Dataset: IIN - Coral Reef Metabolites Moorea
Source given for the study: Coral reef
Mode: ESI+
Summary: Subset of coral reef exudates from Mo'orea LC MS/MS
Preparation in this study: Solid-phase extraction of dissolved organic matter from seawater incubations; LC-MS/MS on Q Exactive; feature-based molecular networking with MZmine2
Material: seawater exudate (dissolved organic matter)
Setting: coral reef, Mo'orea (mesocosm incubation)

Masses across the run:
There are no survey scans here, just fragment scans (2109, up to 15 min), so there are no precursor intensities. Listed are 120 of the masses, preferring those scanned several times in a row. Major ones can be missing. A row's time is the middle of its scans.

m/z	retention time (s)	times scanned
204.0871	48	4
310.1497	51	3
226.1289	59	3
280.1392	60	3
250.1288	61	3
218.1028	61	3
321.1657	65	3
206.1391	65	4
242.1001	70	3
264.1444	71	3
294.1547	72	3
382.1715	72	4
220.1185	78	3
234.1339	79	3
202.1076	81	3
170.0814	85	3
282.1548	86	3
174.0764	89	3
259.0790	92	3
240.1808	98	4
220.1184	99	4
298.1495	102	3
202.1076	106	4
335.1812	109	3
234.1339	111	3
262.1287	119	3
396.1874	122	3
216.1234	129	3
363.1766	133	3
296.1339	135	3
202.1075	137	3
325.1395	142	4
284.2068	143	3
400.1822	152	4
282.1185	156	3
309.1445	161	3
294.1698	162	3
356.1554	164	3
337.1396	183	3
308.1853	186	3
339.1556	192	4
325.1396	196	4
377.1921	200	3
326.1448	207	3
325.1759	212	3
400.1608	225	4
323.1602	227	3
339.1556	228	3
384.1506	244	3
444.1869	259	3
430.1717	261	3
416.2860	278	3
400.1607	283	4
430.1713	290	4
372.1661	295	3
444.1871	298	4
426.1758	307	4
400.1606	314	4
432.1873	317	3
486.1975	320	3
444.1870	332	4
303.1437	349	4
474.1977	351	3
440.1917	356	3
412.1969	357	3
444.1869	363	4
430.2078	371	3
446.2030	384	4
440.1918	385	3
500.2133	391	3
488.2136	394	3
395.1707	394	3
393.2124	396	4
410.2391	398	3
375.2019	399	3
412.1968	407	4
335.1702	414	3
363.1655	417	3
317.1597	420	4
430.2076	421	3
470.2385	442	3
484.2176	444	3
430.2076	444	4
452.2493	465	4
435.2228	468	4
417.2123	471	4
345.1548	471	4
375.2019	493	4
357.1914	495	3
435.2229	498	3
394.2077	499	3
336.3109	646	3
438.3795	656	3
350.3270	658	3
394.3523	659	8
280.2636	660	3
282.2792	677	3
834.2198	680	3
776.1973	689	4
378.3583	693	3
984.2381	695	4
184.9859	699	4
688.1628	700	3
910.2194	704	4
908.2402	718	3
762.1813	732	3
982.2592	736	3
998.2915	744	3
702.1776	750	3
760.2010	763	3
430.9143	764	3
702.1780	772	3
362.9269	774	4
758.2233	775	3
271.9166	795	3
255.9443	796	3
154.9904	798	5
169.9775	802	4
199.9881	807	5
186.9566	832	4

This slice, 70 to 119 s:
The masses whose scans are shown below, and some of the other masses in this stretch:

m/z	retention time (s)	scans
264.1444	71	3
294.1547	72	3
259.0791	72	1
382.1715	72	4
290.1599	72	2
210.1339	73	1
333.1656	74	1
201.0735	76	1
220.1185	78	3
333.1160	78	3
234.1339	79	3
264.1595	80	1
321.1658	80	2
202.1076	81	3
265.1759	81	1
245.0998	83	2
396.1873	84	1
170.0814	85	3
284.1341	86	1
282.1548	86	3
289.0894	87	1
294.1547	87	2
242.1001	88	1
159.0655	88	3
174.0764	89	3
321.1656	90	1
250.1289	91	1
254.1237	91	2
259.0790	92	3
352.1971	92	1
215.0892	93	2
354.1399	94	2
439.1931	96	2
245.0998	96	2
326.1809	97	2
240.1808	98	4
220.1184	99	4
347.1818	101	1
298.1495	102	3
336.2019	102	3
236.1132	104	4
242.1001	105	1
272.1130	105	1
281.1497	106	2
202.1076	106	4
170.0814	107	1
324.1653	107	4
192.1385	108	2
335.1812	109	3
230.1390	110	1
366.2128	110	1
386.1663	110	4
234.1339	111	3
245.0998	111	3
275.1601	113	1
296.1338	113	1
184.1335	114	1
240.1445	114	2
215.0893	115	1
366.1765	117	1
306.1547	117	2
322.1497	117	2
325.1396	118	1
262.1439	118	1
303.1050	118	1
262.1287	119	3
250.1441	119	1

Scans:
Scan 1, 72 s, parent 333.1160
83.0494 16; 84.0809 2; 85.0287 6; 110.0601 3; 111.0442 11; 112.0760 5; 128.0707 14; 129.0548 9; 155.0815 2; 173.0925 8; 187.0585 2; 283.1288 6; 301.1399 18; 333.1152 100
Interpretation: Precursor loses C6H10O4 to 187.0585. Fragments with one fitting formula: 173.0925 C7H13N2O3+, 155.0815 C7H11N2O2+, 129.0548 C6H9O3+, 128.0707 C6H10NO2+, 112.0760 C6H10NO+, 111.0442 C6H7O2+, 110.0601 C6H8NO+, 85.0287 C4H5O2+, 84.0809 C5H10N+, 83.0494 C5H7O+.

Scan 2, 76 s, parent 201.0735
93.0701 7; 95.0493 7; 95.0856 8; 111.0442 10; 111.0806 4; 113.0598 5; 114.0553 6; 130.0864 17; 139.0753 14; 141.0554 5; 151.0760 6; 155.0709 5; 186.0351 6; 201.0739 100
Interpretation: Tentative composition C7H14NaO5+.

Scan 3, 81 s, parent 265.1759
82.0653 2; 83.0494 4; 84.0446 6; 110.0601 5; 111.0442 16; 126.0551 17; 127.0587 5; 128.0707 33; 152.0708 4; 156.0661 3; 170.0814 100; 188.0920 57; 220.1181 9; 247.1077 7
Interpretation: C11H25N2O5+; most likely C11H21NO5 as [M+NH4]+. No structure assigned. Confidence 0.84.
Annotated peaks:
  84.0446 = C4H6NO+
  110.0601 = C6H8NO+
  111.0442 = C6H7O2+
  126.0551 = C6H8NO2+
  128.0707 = C6H10NO2+
  170.0814 = C8H12NO3+
  188.0920 = C8H14NO4+
  220.1181 = C9H18NO5+ loss of C2H7N

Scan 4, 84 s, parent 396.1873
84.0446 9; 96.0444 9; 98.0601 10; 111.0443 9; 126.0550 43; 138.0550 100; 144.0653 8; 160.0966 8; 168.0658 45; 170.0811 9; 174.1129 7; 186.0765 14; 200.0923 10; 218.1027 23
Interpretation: [M+H]+ of C16H29NO10; a weak lead is COC1OC(C)C(OC2OC(CO)C(O)C(OC)C2NC(C)=O)C(O)C1O or something close to it. Confidence 0.51.
Annotated peaks:
  84.0446 = C4H6NO+
  96.0444 = C5H6NO+
  98.0601 = C5H8NO+
  111.0443 = C6H7O2+
  126.0550 = C6H8NO2+
  138.0550 = C7H8NO2+
  144.0653 = C6H10NO3+
  160.0966 = C7H14NO3+
  168.0658 = C8H10NO3+
  170.0811 = C8H12NO3+
  174.1129 = C8H16NO3+
  186.0765 = C8H12NO4+
  200.0923 = C9H14NO4+
  218.1027 = C9H16NO5+

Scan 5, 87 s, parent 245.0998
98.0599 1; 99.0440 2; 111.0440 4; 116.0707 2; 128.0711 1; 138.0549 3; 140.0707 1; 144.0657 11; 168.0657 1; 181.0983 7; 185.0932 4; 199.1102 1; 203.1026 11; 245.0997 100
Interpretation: Tentative composition C9H18NaO6+. This scan alone may not settle the call.

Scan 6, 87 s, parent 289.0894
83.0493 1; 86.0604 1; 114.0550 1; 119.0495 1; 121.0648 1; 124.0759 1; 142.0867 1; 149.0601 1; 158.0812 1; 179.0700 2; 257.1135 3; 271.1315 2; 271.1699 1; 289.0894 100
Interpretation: Composition C10H18NaO8+; not identified further. Another ion of the same compound would help confirm this.

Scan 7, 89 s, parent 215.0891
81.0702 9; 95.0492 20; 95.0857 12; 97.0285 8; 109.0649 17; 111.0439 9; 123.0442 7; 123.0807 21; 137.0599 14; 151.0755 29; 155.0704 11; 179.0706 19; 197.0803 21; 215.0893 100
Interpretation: C8H16NaO5+; most likely C8H16O5 as [M+Na]+. No structure assigned. This scan alone may not settle the call. Confidence 0.79.
Annotated peaks:
  81.0702 = C6H9+
  95.0492 = C6H7O+
  95.0857 = C7H11+
  97.0285 = C5H5O2+
  109.0649 = C7H9O+
  111.0439 = C6H7O2+
  123.0442 = C7H7O2+
  123.0807 = C8H11O+
  137.0599 = C8H9O2+
  155.0704 = C8H11O3+
  215.0893 = C8H16NaO5+ precursor

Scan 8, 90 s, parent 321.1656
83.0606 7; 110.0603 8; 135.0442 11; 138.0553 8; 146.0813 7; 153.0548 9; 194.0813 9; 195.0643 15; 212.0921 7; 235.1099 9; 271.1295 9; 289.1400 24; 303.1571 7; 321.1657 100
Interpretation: C13H25N2O7+; most likely C13H24N2O7 as [M+H]+. No structure assigned. Confidence 0.81.
Annotated peaks:
  83.0606 = C4H7N2+
  110.0603 = C6H8NO+
  135.0442 = C8H7O2+
  138.0553 = C7H8NO2+
  146.0813 = C6H12NO3+
  153.0548 = C8H9O3+
  194.0813 = C10H12NO3+
  212.0921 = C10H14NO4+
  271.1295 = C12H19N2O5+
  289.1400 = C12H21N2O6+ loss of CH4O
  321.1657 = C13H25N2O7+ precursor

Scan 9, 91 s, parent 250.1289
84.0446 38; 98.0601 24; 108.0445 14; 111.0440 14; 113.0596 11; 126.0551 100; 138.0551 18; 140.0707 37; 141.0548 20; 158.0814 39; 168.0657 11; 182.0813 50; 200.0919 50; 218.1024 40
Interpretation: C10H20NO6+; most likely C10H19NO6 as [M+H]+. No structure assigned. Confidence 0.99. Likely class: Organooxygen compounds.
Annotated peaks:
  84.0446 = C4H6NO+
  98.0601 = C5H8NO+
  108.0445 = C6H6NO+
  111.0440 = C6H7O2+
  113.0596 = C6H9O2+
  126.0551 = C6H8NO2+
  138.0551 = C7H8NO2+
  140.0707 = C7H10NO2+
  141.0548 = C7H9O3+
  158.0814 = C7H12NO3+ loss of C3H8O3
  168.0657 = C8H10NO3+
  182.0813 = C9H12NO3+
  200.0919 = C9H14NO4+
  218.1024 = C9H16NO5+ loss of CH4O

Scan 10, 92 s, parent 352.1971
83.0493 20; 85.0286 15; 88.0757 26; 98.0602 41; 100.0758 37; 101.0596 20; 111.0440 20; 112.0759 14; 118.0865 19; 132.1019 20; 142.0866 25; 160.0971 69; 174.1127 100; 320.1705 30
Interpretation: C15H30NO8+; most likely C15H29NO8 as [M+H]+. No structure assigned. Confidence 0.96.
Annotated peaks:
  83.0493 = C5H7O+
  85.0286 = C4H5O2+
  88.0757 = C4H10NO+
  98.0602 = C5H8NO+
  100.0758 = C5H10NO+
  101.0596 = C5H9O2+
  111.0440 = C6H7O2+
  112.0759 = C6H10NO+
  118.0865 = C5H12NO2+
  132.1019 = C6H14NO2+
  142.0866 = C7H12NO2+
  160.0971 = C7H14NO3+
  174.1127 = C8H16NO3+
  320.1705 = C14H26NO7+ loss of CH4O

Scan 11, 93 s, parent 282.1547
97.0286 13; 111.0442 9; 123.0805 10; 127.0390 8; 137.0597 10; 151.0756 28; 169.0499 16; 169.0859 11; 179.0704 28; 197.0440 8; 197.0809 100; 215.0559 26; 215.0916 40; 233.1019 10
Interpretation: Tentative composition C11H24NO7+. Confidence 0.76.
Annotated peaks:
  97.0286 = C5H5O2+
  111.0442 = C6H7O2+
  123.0805 = C8H11O+
  127.0390 = C6H7O3+
  137.0597 = C8H9O2+
  151.0756 = C9H11O2+
  169.0499 = C8H9O4+
  169.0859 = C9H13O3+
  179.0704 = C10H11O3+
  197.0809 = C10H13O4+
  215.0916 = C10H15O5+
  233.1019 = C10H17O6+

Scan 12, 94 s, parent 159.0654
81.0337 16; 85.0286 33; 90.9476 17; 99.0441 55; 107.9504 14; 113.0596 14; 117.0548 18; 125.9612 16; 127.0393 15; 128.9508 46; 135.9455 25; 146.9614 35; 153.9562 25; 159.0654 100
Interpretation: C7H11O4+; most likely C7H10O4 as [M+H]+. No structure assigned.

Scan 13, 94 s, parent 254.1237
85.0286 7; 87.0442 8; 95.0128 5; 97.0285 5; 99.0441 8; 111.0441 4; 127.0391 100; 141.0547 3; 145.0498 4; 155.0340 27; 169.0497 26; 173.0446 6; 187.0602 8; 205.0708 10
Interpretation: C9H20NO7+; most likely C9H16O7 as [M+NH4]+. No structure assigned. Confidence 0.98.
Annotated peaks:
  85.0286 = C4H5O2+
  87.0442 = C4H7O2+
  95.0128 = C5H3O2+
  97.0285 = C5H5O2+
  99.0441 = C5H7O2+
  111.0441 = C6H7O2+
  127.0391 = C6H7O3+
  145.0498 = C6H9O4+
  155.0340 = C7H7O4+
  169.0497 = C8H9O4+
  173.0446 = C7H9O5+
  187.0602 = C8H11O5+
  205.0708 = C8H13O6+

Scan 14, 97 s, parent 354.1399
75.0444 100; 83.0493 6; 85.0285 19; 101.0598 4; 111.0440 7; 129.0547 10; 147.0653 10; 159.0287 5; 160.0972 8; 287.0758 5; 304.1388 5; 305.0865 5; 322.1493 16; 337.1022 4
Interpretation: [M+NH4]+ of C13H20O10; a weak lead is COC1OC(C)C(O)C(O)C1OC1OC(C(=O)O)=CC(O)C1O or something close to it. Confidence 0.50.
Annotated peaks:
  75.0444 = C3H7O2+
  83.0493 = C5H7O+
  85.0285 = C4H5O2+
  101.0598 = C5H9O2+
  111.0440 = C6H7O2+
  129.0547 = C6H9O3+
  147.0653 = C6H11O4+
  159.0287 = C6H7O5+
  160.0972 = C7H14NO3+
  287.0758 = C12H15O8+
  305.0865 = C12H17O9+

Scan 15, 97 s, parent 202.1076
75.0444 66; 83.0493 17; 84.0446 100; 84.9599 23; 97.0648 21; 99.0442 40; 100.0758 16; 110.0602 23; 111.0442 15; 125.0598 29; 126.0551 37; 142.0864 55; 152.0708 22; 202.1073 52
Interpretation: Composition C9H16NO4+; not identified further. Confidence 1.00.
Annotated peaks:
  75.0444 = C3H7O2+
  83.0493 = C5H7O+
  84.0446 = C4H6NO+
  97.0648 = C6H9O+
  99.0442 = C5H7O2+
  100.0758 = C5H10NO+
  110.0602 = C6H8NO+ loss of C3H8O3
  111.0442 = C6H7O2+ loss of C3H9NO2
  125.0598 = C7H9O2+ loss of C2H7NO2
  126.0551 = C6H8NO2+ loss of C3H8O2
  142.0864 = C7H12NO2+ loss of C2H4O2
  152.0708 = C8H10NO2+
  202.1073 = C9H16NO4+ precursor

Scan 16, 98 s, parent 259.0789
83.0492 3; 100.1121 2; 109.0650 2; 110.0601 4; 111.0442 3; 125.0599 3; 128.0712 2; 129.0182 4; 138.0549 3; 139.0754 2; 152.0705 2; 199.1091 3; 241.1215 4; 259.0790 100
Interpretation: Elutes with scan 13, and together they fit one molecule, C9H16O7, as [M+NH4]+ there and [M+Na]+ here. That would make the ion C9H16NaO7+.
Annotated peaks:
  83.0492 = C5H7O+
  109.0650 = C7H9O+
  111.0442 = C6H7O2+
  125.0599 = C7H9O2+
  129.0182 = C5H5O4+
  139.0754 = C8H11O2+
  259.0790 = C9H16NaO7+ precursor

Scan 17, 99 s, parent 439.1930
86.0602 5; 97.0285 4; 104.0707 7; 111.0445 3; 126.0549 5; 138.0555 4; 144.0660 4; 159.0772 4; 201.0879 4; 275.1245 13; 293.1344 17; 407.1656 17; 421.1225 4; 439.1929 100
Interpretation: C17H31N2O11+; most likely C17H30N2O11 as [M+H]+. No structure assigned. Confidence 0.70.
Annotated peaks:
  86.0602 = C4H8NO+
  97.0285 = C5H5O2+
  104.0707 = C4H10NO2+
  111.0445 = C6H7O2+
  126.0549 = C6H8NO2+
  138.0555 = C7H8NO2+
  144.0660 = C6H10NO3+
  159.0772 = C6H11N2O3+
  201.0879 = C8H13N2O4+
  275.1245 = C11H19N2O6+
  293.1344 = C11H21N2O7+
  407.1656 = C16H27N2O10+ loss of CH4O
  439.1929 = C17H31N2O11+ precursor

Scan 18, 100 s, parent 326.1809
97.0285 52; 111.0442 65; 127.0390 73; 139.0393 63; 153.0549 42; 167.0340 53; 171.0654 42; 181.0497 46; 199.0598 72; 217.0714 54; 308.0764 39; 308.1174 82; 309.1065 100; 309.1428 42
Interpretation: Tentative composition C13H28NO8+. The call may need more than this one scan. Confidence 0.77.
Annotated peaks:
  97.0285 = C5H5O2+
  111.0442 = C6H7O2+
  127.0390 = C6H7O3+
  139.0393 = C7H7O3+
  153.0549 = C8H9O3+
  167.0340 = C8H7O4+
  171.0654 = C8H11O4+
Candidates for C13H27NO8 [M+H]+, with the chance of each:
  NC(=O)OCCOCCOCCOCCOCCOCCO, p=0.47
  not listed, p=0.53

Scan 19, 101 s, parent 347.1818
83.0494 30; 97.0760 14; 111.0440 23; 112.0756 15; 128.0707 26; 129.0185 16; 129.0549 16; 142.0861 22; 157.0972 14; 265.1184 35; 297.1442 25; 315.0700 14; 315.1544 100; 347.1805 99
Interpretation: C15H27N2O7+; most likely C15H26N2O7 as [M+H]+. No structure assigned. Confidence 0.86.
Annotated peaks:
  83.0494 = C5H7O+
  97.0760 = C5H9N2+
  111.0440 = C6H7O2+
  112.0756 = C6H10NO+
  128.0707 = C6H10NO2+
  129.0185 = C5H5O4+
  129.0549 = C6H9O3+
  142.0861 = C7H12NO2+
  157.0972 = C7H13N2O2+
  265.1184 = C13H17N2O4+
  297.1442 = C14H21N2O5+
  315.1544 = C14H23N2O6+ loss of CH4O
  347.1805 = C15H27N2O7+ precursor

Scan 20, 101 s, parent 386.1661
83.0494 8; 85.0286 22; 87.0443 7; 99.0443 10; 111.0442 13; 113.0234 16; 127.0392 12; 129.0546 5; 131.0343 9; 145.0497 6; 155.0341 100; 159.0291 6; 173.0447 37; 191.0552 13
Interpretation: C14H28NO11+; most likely C14H24O11 as [M+NH4]+. No structure assigned. Confidence 1.00. Likely class: Organooxygen compounds.
Annotated peaks:
  83.0494 = C5H7O+
  85.0286 = C4H5O2+
  87.0443 = C4H7O2+
  99.0443 = C5H7O2+
  111.0442 = C6H7O2+
  113.0234 = C5H5O3+
  127.0392 = C6H7O3+
  129.0546 = C6H9O3+
  131.0343 = C5H7O4+
  145.0497 = C6H9O4+
  155.0341 = C7H7O4+
  159.0291 = C6H7O5+
  173.0447 = C7H9O5+
  191.0552 = C7H11O6+

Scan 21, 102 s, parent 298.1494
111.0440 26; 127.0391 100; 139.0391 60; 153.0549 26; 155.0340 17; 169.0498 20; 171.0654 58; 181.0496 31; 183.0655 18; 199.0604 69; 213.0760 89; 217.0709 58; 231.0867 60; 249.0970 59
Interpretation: C11H24NO8+; most likely C11H20O8 as [M+NH4]+. No structure assigned. Confidence 0.91.
Annotated peaks:
  111.0440 = C6H7O2+
  127.0391 = C6H7O3+
  139.0391 = C7H7O3+
  153.0549 = C8H9O3+
  155.0340 = C7H7O4+
  169.0498 = C8H9O4+
  171.0654 = C8H11O4+
  181.0496 = C9H9O4+
  183.0655 = C9H11O4+
  199.0604 = C9H11O5+
  213.0760 = C10H13O5+
  217.0709 = C9H13O6+
  231.0867 = C10H15O6+
  249.0970 = C10H17O7+

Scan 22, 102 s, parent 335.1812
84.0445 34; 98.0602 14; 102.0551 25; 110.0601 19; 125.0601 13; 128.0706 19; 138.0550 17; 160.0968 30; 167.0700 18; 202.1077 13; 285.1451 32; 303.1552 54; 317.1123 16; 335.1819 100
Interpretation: Tentative composition C14H27N2O7+. Another ion of the same compound would help confirm this. Confidence 0.59.
Annotated peaks:
  84.0445 = C4H6NO+
  98.0602 = C5H8NO+
  102.0551 = C4H8NO2+
  110.0601 = C6H8NO+
  125.0601 = C7H9O2+
  128.0706 = C6H10NO2+
  138.0550 = C7H8NO2+
  160.0968 = C7H14NO3+
  167.0700 = C9H11O3+
  202.1077 = C9H16NO4+
  285.1451 = C13H21N2O5+
  303.1552 = C13H23N2O6+ loss of CH4O
  335.1819 = C14H27N2O7+ precursor

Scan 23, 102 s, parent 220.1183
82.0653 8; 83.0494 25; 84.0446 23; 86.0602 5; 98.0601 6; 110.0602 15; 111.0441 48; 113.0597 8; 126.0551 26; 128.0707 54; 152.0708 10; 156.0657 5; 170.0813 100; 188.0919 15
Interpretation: Composition C9H18NO5+; not identified further. Confidence 1.00. Likely class: Organooxygen compounds.
Annotated peaks:
  82.0653 = C5H8N+
  83.0494 = C5H7O+
  84.0446 = C4H6NO+
  86.0602 = C4H8NO+
  98.0601 = C5H8NO+
  110.0602 = C6H8NO+
  111.0441 = C6H7O2+
  113.0597 = C6H9O2+
  126.0551 = C6H8NO2+
  128.0707 = C6H10NO2+ loss of C3H8O3
  152.0708 = C8H10NO2+
  156.0657 = C7H10NO3+
  170.0813 = C8H12NO3+
  188.0919 = C8H14NO4+ loss of CH4O

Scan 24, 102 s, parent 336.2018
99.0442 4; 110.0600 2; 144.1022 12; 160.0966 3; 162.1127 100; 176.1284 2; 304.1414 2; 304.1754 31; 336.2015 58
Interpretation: Tentative composition C15H30NO7+. Confidence 0.78.
Annotated peaks:
  99.0442 = C5H7O2+
  144.1022 = C7H14NO2+
  162.1127 = C7H16NO3+
  304.1754 = C14H26NO6+ loss of CH4O
  336.2015 = C15H30NO7+ precursor

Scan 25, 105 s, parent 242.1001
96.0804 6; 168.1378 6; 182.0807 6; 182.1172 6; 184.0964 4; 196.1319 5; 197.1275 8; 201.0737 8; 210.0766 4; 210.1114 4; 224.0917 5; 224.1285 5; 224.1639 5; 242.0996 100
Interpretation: Composition C9H17NNaO5+; not identified further. Another ion of the same compound would help confirm this.

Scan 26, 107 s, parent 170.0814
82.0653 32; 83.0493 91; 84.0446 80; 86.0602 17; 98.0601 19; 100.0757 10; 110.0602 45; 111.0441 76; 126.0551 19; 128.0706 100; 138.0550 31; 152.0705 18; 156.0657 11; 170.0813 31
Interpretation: Composition C8H12NO3+; not identified further. Possibly formed in the source. Confidence 1.00.
Annotated peaks:
  82.0653 = C5H8N+ loss of C3H4O3
  83.0493 = C5H7O+ loss of C3H5NO2
  84.0446 = C4H6NO+ loss of C4H6O2
  86.0602 = C4H8NO+ loss of C4H4O2
  98.0601 = C5H8NO+ loss of C3H4O2
  100.0757 = C5H10NO+ loss of C3H2O2
  110.0602 = C6H8NO+ loss of C2H4O2
  111.0441 = C6H7O2+ loss of C2H5NO
  126.0551 = C6H8NO2+ loss of C2H4O
  128.0706 = C6H10NO2+ loss of C2H2O
  138.0550 = C7H8NO2+ loss of CH4O
  152.0705 = C8H10NO2+ loss of H2O
  156.0657 = C7H10NO3+ loss of CH2
  170.0813 = C8H12NO3+ precursor

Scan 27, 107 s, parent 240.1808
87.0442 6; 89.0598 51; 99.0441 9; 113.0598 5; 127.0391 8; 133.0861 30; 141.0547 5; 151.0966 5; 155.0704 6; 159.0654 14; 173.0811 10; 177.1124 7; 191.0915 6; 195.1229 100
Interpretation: C10H26NO5+; most likely C10H22O5 as [M+NH4]+. No structure assigned. Confidence 0.92.
Annotated peaks:
  87.0442 = C4H7O2+
  89.0598 = C4H9O2+
  99.0441 = C5H7O2+
  113.0598 = C6H9O2+
  151.0966 = C6H15O4+ loss of C4H11NO
  177.1124 = C8H17O4+
  195.1229 = C8H19O5+ loss of C2H7N

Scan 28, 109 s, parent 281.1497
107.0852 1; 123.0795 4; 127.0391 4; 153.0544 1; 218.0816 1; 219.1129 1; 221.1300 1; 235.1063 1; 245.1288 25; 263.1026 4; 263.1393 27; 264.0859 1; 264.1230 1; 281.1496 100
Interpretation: Composition C14H21N2O4+; not identified further. Confidence 1.00.
Annotated peaks:
  107.0852 = C8H11+
  127.0391 = C6H7O3+
  153.0544 = C8H9O3+
  219.1129 = C12H15N2O2+ loss of C2H6O2
  245.1288 = C14H17N2O2+ loss of 2 H2O
  263.1393 = C14H19N2O3+ loss of H2O
  264.1230 = C14H18NO4+ loss of NH3
  281.1496 = C14H21N2O4+ precursor

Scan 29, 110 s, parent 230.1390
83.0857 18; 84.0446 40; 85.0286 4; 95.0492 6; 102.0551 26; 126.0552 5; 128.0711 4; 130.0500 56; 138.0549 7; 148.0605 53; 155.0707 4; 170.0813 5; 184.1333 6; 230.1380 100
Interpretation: [M+H]+ of C11H19NO4, probably 2-(cyclohexylamino)pentanedioic acid, O=C(O)CCC(NC1CCCCC1)C(=O)O. Confidence 0.72. Likely class: Carboxylic acids and derivatives.
Annotated peaks:
  83.0857 = C6H11+ from *C1CCCCC1
  84.0446 = C4H6NO+
  85.0286 = C4H5O2+
  95.0492 = C6H7O+
  102.0551 = C4H8NO2+
  126.0552 = C6H8NO2+
  128.0711 = C6H10NO2+
  130.0500 = C5H8NO3+
  148.0605 = C5H10NO4+ from *NC(CCC(=O)O)C(=O)O
  155.0707 = C8H11O3+ loss of C3H9NO
  170.0813 = C8H12NO3+ loss of C3H8O
  184.1333 = C10H18NO2+ loss of CH2O2
  230.1380 = C11H20NO4+ precursor
Candidates for C11H19NO4 [M+H]+, with the chance of each:
  2-(cyclohexylamino)pentanedioic acid, O=C(O)CCC(NC1CCCCC1)C(=O)O, p=0.72
  not listed, p=0.28

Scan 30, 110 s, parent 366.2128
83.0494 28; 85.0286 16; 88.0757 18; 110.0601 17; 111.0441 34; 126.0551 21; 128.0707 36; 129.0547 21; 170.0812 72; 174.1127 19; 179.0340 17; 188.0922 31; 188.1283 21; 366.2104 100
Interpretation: C16H32NO8+; most likely C16H31NO8 as [M+H]+. No structure assigned. Confidence 0.85.
Annotated peaks:
  83.0494 = C5H7O+
  85.0286 = C4H5O2+
  88.0757 = C4H10NO+
  110.0601 = C6H8NO+
  111.0441 = C6H7O2+
  126.0551 = C6H8NO2+
  128.0707 = C6H10NO2+
  129.0547 = C6H9O3+
  170.0812 = C8H12NO3+
  174.1127 = C8H16NO3+
  179.0340 = C9H7O4+
  188.0922 = C8H14NO4+
  188.1283 = C9H18NO3+
  366.2104 = C16H32NO8+ precursor

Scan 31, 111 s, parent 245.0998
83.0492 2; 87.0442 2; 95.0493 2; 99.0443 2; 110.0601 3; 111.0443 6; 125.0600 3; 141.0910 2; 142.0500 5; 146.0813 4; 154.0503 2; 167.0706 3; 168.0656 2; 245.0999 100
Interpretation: Tentative composition C9H18NaO6+. Confidence 0.89.
Annotated peaks:
  83.0492 = C5H7O+
  87.0442 = C4H7O2+
  95.0493 = C6H7O+
  99.0443 = C5H7O2+
  111.0443 = C6H7O2+
  125.0600 = C7H9O2+
  141.0910 = C8H13O2+
  167.0706 = C9H11O3+
  245.0999 = C9H18NaO6+ precursor

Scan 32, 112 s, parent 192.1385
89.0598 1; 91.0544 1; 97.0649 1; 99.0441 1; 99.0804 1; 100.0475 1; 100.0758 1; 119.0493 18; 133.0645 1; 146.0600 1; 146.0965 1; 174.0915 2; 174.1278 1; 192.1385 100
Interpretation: Composition C12H18NO+; not identified further. Confidence 1.00. Likely class: Benzene and substituted derivatives.
Annotated peaks:
  91.0544 = C7H7+
  97.0649 = C6H9O+ loss of C6H9N
  99.0804 = C6H11O+ loss of C6H7N
  100.0758 = C5H10NO+ loss of C7H8
  119.0493 = C8H7O+ loss of C4H11N
  133.0645 = C9H9O+ loss of C3H9N
  146.0965 = C10H12N+ loss of C2H6O
  174.1278 = C12H16N+ loss of H2O
  192.1385 = C12H18NO+ precursor

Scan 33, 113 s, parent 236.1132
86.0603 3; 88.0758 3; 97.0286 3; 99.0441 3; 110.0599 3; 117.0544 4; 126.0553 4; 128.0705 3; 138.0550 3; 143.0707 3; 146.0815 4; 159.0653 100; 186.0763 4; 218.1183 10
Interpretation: [M+NH4]+ of C9H14O6, probably triacetin, CC(=O)OCC(COC(C)=O)OC(C)=O. Confidence 0.79.
Annotated peaks:
  117.0544 = C5H9O3+
  159.0653 = C7H11O4+ loss of C2H7NO2
Candidates for C9H14O6 [M+NH4]+, with the chance of each:
  triacetin, CC(=O)OCC(COC(C)=O)OC(C)=O, p=0.79
  1,1-diacetyloxypropan-2-yl acetate, CC(=O)OC(C)C(OC(C)=O)OC(C)=O, p=0.04
  not listed, p=0.17

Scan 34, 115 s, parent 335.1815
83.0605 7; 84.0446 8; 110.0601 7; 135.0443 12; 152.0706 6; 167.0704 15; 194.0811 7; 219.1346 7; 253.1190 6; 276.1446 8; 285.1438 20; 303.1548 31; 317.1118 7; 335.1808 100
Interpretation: Precursor loses CH4O to 303.1548. Fragments with one fitting formula: 110.0601 C6H8NO+, 84.0446 C4H6NO+, 83.0605 C4H7N2+. Possible markers: 84.0446 (glutamate or glutamine fragment). Formula candidates: C14H27N2O7+ 0.32.

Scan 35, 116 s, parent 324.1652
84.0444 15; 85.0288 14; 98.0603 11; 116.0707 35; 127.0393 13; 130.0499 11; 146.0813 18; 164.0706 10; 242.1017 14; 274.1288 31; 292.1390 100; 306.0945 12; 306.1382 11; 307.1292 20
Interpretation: Precursor loses CH4O to 292.1390. Formula candidates: C13H26NO8+ 0.70. Assuming C13H26NO8+: fragments: 292.1390 C12H22NO7+, 274.1288 C12H20NO6+, 242.1017 C11H16NO5+, 164.0706 C9H10NO2+, 127.0393 C6H7O3+, 85.0288 C4H5O2+.

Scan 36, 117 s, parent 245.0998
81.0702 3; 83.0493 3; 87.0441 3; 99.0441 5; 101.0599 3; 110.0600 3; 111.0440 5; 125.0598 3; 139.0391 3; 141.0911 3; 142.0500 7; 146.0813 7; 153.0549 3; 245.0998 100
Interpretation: Tentative composition C9H18NaO6+. Confidence 0.89.
Annotated peaks:
  81.0702 = C6H9+
  83.0493 = C5H7O+
  87.0441 = C4H7O2+
  99.0441 = C5H7O2+
  101.0599 = C5H9O2+
  111.0440 = C6H7O2+
  125.0598 = C7H9O2+
  139.0391 = C7H7O3+
  141.0911 = C8H13O2+
  153.0549 = C8H9O3+
  245.0998 = C9H18NaO6+ precursor

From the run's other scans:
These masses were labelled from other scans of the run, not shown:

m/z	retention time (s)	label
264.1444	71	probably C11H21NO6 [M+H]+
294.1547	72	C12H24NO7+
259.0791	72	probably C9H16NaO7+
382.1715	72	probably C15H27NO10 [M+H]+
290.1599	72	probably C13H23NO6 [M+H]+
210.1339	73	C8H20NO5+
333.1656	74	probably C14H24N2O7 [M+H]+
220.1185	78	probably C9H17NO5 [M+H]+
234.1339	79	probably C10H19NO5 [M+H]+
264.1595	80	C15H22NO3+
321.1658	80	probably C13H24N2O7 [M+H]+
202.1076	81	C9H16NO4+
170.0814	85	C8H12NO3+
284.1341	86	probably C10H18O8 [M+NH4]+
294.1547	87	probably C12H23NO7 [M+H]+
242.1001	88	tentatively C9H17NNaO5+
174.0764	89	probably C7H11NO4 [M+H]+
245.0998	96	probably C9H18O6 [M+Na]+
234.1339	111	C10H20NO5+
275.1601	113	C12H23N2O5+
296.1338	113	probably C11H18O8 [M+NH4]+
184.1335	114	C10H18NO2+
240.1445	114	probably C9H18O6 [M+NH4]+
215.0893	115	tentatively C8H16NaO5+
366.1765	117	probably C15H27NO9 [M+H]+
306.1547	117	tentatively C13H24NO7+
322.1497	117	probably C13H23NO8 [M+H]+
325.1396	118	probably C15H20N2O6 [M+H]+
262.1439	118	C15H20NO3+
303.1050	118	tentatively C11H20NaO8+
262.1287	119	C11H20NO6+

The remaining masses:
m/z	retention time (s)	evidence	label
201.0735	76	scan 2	tentatively C7H14NaO5+
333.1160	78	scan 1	unknown
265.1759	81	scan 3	probably C11H21NO5 [M+NH4]+
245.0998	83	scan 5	tentatively C9H18NaO6+
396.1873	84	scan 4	tentatively COC1OC(C)C(OC2OC(CO)C(O)C(OC)C2NC(C)=O)C(O)C1O or an isomer, C16H29NO10 [M+H]+
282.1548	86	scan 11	tentatively C11H24NO7+
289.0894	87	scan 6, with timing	probably [M+Na]+ of the molecule that gives 284.1341 (C10H18O8)
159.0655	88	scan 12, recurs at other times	probably C7H10O4 [M+H]+ (perhaps background, or a peak's tail)
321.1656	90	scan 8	probably C13H24N2O7 [M+H]+
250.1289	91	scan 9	probably C10H19NO6 [M+H]+
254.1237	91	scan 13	probably C9H16O7 [M+NH4]+
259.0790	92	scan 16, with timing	probably [M+Na]+ of the molecule that gives 254.1237 (C9H16O7)
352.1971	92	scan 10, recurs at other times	probably C15H29NO8 [M+H]+ (perhaps background, or a peak's tail)
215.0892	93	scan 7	probably C8H16O5 [M+Na]+
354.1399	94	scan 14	tentatively COC1OC(C)C(O)C(O)C1OC1OC(C(=O)O)=CC(O)C1O or an isomer, C13H20O10 [M+NH4]+
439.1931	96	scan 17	probably C17H30N2O11 [M+H]+
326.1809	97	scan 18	tentatively C13H28NO8+
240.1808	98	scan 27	probably C10H22O5 [M+NH4]+
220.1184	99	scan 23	C9H18NO5+
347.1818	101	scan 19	probably C15H26N2O7 [M+H]+
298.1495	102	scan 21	probably C11H20O8 [M+NH4]+
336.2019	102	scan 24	tentatively C15H30NO7+
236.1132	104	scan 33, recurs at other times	likely triacetin, C9H14O6 [M+NH4]+ (perhaps background, or a peak's tail)
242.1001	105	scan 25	probably C9H17NNaO5+
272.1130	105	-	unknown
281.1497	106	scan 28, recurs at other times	C14H21N2O4+ (perhaps background, or a peak's tail)
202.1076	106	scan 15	C9H16NO4+
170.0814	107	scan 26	C8H12NO3+
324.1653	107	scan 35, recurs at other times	unknown (perhaps background, or a peak's tail)
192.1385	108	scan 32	C12H18NO+
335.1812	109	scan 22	tentatively C14H27N2O7+
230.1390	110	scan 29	likely 2-(cyclohexylamino)pentanedioic acid, C11H19NO4 [M+H]+
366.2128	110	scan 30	probably C16H31NO8 [M+H]+
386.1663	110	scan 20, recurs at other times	probably C14H24O11 [M+NH4]+ (perhaps background, or a peak's tail)
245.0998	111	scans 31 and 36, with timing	probably [M+Na]+ of the molecule that gives 240.1445 (C9H18O6)
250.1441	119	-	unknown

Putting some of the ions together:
- At 86 s, 2 masses probably come from one molecule, C10H18O8: 284.1341 [M+NH4]+ and 289.0894 [M+Na]+.
- At 91 s, 2 masses probably come from one molecule, C9H16O7: 254.1237 [M+NH4]+ and 259.0790 [M+Na]+.
- At 114 s, 2 masses probably come from one molecule, C9H18O6: 240.1445 [M+NH4]+ and 245.0998 [M+Na]+.